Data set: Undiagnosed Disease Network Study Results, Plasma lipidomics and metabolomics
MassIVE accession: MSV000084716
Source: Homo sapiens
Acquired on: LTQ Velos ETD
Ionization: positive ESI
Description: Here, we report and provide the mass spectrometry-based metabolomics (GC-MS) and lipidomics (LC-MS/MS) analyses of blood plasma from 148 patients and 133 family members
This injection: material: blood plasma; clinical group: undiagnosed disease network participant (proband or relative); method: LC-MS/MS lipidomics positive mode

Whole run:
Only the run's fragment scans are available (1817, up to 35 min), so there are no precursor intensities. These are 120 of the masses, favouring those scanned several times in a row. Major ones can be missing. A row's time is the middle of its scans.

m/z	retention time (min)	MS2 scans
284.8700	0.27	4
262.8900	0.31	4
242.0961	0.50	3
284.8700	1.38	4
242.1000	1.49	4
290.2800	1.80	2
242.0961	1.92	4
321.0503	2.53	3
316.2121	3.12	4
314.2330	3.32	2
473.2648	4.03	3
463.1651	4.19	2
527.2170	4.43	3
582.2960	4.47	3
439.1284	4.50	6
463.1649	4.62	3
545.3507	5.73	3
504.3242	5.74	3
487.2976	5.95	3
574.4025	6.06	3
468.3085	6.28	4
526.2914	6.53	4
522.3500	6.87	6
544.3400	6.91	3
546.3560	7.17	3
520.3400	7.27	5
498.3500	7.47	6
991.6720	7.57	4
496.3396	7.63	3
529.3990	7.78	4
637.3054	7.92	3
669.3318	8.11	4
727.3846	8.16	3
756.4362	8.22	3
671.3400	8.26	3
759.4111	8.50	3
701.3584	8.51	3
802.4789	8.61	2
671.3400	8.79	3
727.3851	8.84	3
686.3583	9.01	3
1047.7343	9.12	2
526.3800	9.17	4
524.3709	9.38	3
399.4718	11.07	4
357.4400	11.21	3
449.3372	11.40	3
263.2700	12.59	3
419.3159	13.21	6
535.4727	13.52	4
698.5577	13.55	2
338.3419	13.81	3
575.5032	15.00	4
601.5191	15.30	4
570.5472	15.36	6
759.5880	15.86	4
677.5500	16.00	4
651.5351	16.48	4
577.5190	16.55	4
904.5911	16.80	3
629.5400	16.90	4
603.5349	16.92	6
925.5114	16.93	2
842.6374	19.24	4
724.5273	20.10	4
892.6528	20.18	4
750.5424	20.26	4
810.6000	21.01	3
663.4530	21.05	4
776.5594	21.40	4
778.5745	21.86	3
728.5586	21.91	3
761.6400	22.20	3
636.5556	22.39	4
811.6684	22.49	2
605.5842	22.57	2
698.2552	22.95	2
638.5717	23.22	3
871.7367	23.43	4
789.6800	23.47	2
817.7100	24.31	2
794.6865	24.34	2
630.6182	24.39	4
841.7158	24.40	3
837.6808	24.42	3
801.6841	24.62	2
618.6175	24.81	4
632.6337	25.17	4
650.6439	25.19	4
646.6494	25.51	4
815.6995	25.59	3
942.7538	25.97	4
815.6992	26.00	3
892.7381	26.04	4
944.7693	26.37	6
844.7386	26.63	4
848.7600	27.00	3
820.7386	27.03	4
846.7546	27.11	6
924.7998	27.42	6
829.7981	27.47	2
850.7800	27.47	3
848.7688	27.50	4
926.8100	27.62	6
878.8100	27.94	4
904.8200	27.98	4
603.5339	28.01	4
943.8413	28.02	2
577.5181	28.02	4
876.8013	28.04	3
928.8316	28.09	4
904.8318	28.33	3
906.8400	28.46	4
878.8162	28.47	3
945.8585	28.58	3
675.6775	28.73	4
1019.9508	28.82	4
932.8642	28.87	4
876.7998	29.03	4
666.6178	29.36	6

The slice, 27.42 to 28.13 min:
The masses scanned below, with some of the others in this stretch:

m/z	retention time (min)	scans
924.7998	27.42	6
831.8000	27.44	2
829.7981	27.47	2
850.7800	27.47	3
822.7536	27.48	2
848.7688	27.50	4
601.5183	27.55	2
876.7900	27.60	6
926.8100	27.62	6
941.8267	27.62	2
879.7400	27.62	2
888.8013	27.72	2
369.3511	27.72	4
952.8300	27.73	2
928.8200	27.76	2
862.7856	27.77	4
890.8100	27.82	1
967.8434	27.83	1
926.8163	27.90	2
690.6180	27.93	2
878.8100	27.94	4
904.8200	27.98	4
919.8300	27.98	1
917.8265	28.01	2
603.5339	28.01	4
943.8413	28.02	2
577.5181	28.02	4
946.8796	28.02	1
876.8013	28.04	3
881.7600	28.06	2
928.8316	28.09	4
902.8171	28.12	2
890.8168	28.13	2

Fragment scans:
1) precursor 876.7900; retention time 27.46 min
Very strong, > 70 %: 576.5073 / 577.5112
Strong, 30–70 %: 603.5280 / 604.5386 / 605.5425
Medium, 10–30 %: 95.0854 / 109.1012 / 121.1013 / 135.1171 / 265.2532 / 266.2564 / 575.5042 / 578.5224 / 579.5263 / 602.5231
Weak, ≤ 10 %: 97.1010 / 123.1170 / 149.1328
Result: Ion formula probably C55H104NO6+. The selected precursor is its M+2 isotope peak.

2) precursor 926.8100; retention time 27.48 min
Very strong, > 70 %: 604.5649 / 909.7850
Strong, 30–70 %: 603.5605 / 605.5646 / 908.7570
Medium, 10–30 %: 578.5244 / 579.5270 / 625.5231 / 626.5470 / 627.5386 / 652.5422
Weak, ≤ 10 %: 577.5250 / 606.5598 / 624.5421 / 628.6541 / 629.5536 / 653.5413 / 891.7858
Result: Mass differences fit NH3 to 909.7850. Ion formula probably C59H106NO6+. The selected precursor is its M+2 isotope peak.

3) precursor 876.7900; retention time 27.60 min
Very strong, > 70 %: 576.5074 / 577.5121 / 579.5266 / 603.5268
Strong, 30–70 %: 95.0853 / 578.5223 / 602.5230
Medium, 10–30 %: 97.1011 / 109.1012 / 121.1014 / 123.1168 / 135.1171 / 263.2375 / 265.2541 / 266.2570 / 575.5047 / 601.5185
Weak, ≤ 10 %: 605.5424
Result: Ion formula probably C55H104NO6+. The selected precursor is its M+2 isotope peak.

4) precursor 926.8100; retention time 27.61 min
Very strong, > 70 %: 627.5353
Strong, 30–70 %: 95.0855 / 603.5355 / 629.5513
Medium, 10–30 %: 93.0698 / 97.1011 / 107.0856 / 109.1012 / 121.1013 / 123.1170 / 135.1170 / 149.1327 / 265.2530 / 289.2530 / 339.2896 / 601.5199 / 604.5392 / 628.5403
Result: Ion formula probably C59H106NO6+.

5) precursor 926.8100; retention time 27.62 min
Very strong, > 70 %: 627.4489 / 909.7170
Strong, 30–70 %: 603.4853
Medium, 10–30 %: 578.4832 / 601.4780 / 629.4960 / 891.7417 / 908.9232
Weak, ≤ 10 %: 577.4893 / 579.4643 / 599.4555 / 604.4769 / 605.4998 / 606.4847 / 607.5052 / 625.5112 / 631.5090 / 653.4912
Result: Ion formula probably C59H106NO6+. The selected precursor is its M+2 isotope peak.

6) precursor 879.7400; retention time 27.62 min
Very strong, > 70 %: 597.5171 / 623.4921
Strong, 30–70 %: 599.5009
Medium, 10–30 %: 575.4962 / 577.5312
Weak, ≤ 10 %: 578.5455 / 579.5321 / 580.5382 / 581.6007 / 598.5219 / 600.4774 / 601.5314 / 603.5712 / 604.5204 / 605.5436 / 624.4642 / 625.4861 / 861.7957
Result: Composition C55H100NaO6+; not identified further. This scan alone may not settle the call.

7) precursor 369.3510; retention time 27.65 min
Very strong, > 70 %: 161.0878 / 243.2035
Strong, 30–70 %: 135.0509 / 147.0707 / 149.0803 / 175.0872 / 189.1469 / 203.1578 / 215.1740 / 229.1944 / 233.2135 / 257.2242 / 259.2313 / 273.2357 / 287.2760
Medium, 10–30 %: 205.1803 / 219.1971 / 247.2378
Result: Composition C27H45+; not identified further. This scan alone may not settle the call. Much of the strong signal is not assigned to this ion.

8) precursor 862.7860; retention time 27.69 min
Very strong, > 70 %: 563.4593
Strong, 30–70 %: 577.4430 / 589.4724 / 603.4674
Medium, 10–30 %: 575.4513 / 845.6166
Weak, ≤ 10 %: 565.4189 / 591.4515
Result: Composition C54H104NO6+; not identified further. This scan alone may not settle the call. Much of the strong signal is not assigned to this ion.

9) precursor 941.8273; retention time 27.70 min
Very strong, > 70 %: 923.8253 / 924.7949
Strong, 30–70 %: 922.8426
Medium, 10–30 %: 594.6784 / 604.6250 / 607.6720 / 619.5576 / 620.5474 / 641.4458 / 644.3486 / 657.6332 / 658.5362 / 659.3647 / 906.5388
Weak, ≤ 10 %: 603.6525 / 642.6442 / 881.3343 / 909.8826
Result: Ion formula probably C59H109N2O6+. This ion alone may not settle the call.

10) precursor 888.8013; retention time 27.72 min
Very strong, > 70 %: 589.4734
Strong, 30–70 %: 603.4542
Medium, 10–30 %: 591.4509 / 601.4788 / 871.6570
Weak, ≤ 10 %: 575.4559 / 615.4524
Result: Ion formula probably C56H106NO6+.

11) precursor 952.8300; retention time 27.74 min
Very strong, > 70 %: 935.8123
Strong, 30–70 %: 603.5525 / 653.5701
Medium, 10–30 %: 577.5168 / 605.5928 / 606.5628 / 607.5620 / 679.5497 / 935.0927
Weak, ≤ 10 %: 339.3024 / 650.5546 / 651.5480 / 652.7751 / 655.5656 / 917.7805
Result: Ion formula probably C61H110NO6+. This scan alone may not settle the call.

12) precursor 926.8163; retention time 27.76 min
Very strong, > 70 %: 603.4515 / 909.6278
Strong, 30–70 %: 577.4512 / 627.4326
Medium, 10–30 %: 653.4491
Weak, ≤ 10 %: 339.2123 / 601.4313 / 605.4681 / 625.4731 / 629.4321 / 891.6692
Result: Ion formula probably C59H108NO6+. Much of the strong signal is not assigned to this ion.

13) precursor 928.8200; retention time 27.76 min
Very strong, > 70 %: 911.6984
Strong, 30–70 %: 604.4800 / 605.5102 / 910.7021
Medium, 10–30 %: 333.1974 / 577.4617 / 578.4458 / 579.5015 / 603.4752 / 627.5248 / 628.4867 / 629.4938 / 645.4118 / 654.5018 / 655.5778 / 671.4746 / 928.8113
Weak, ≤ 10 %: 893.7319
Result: Ion formula probably C59H108NO6+. The selected precursor is its M+2 isotope peak.

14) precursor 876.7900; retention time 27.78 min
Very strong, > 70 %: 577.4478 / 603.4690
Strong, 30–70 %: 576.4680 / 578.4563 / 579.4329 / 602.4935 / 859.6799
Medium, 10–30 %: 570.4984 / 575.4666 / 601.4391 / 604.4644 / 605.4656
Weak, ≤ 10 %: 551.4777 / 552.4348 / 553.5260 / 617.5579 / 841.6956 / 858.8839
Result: Ion formula probably C55H104NO6+. The selected precursor is its M+2 isotope peak.

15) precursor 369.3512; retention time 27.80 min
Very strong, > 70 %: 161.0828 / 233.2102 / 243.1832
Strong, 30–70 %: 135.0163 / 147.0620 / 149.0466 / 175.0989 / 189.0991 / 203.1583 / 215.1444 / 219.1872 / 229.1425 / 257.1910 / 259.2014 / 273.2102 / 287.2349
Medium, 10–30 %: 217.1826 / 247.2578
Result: Composition C27H45+; not identified further. This scan alone may not settle the call. Much of the strong signal is not assigned to this ion.

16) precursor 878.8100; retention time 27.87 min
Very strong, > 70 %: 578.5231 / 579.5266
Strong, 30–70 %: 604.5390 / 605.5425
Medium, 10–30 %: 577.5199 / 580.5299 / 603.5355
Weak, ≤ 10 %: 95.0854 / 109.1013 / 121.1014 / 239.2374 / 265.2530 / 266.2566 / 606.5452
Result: Ion formula probably C55H106NO6+. The selected precursor is its M+2 isotope peak.

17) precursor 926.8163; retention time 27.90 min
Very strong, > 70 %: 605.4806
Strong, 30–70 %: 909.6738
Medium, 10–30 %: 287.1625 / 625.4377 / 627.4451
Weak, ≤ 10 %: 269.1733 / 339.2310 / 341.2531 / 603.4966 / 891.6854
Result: Ion formula probably C59H108NO6+.

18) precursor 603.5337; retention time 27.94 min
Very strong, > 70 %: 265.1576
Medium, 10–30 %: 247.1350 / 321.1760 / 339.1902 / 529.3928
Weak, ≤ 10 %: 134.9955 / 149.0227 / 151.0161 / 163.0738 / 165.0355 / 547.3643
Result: Composition C39H71O4+; not identified further. This scan alone may not settle the call.

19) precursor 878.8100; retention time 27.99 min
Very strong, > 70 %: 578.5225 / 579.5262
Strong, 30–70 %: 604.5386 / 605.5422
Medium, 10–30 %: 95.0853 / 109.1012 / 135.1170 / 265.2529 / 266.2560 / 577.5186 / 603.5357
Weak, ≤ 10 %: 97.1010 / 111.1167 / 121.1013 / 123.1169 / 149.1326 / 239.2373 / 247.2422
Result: Ion formula probably C55H106NO6+. The selected precursor is its M+2 isotope peak.

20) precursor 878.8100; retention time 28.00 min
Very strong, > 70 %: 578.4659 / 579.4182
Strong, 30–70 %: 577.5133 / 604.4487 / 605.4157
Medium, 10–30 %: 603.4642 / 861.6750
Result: Ion formula probably C55H106NO6+. The selected precursor is its M+2 isotope peak.

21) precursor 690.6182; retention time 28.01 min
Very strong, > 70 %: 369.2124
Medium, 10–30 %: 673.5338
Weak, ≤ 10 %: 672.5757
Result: Ion formula probably C47H80NO2+. This scan alone may not settle the call.

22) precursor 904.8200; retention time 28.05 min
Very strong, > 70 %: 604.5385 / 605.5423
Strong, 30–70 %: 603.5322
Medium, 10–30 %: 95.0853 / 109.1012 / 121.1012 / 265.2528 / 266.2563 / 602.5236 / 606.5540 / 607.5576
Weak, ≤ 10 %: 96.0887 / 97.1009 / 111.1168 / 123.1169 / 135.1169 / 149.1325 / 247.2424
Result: Ion formula probably C57H108NO6+. The selected precursor is its M+2 isotope peak.

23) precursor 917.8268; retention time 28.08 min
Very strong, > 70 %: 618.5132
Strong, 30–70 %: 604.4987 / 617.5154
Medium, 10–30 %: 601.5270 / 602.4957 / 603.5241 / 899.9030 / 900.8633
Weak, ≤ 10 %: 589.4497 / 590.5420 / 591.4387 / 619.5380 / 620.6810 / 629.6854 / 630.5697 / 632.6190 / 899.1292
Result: Ion formula probably C57H109N2O6+. This ion alone may not settle the call.

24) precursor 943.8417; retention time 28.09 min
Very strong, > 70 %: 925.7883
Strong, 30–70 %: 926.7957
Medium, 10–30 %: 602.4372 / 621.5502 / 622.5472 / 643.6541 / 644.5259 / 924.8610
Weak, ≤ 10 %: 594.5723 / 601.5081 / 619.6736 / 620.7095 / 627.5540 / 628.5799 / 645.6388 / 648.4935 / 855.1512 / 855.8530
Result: Composition C59H111N2O6+; not identified further. This ion alone may not settle the call.

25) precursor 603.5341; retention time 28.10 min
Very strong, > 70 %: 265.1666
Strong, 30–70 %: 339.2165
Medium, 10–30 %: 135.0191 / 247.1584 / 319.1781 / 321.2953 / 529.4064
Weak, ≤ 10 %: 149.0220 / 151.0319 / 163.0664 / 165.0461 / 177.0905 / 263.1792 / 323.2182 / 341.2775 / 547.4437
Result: Ion formula probably C39H71O4+. This scan alone may not settle the call. Much of the strong signal is not assigned to this ion.

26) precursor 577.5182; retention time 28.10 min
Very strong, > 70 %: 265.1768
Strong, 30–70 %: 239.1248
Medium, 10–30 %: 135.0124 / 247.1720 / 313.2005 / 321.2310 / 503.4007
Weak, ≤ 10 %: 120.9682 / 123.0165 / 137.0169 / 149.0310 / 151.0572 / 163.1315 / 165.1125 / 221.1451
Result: Composition C37H69O4+; not identified further. This scan alone may not settle the call. Much of the strong signal is not assigned to this ion.

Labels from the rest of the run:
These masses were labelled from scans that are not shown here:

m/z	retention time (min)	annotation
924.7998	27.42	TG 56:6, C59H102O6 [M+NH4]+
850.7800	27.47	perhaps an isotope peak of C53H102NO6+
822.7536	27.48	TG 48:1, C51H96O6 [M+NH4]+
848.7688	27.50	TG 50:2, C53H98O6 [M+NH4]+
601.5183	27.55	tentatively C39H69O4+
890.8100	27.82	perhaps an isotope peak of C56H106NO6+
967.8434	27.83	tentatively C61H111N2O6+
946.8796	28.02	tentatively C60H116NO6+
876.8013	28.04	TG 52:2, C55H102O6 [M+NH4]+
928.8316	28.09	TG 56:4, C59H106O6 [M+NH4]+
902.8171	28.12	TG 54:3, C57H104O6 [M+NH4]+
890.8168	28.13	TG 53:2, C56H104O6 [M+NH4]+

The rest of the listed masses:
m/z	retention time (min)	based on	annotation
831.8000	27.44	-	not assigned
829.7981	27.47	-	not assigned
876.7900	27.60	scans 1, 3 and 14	perhaps an isotope peak of C55H104NO6+
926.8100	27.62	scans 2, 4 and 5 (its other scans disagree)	perhaps an isotope peak of C59H106NO6+
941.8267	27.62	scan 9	tentatively C59H109N2O6+
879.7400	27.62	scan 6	probably C55H100NaO6+
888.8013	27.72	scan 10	tentatively C56H106NO6+
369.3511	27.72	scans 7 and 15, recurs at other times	probably C27H45+ (the spectrum may be mixed) (perhaps background, or a peak's tail)
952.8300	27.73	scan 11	tentatively C61H110NO6+
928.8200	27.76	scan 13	perhaps an isotope peak of C59H108NO6+
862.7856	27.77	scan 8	probably C54H104NO6+ (the spectrum may be mixed)
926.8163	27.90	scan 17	tentatively C59H108NO6+
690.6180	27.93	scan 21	tentatively C47H80NO2+
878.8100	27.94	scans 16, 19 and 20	perhaps an isotope peak of C55H106NO6+
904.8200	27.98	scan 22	perhaps an isotope peak of C57H108NO6+
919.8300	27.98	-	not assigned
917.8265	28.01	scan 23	tentatively C57H109N2O6+
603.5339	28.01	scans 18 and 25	probably C39H71O4+
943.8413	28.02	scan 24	probably C59H111N2O6+
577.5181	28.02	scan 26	probably C37H69O4+ (the spectrum may be mixed)
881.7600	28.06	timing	probably [M+Na]+ of the molecule that gives 876.8013 (TG 52:2)

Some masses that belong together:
- At 28.04 min, 2 masses probably come from one molecule, TG 52:2 (C55H102O6): 876.8013 [M+NH4]+ and 881.7600 [M+Na]+.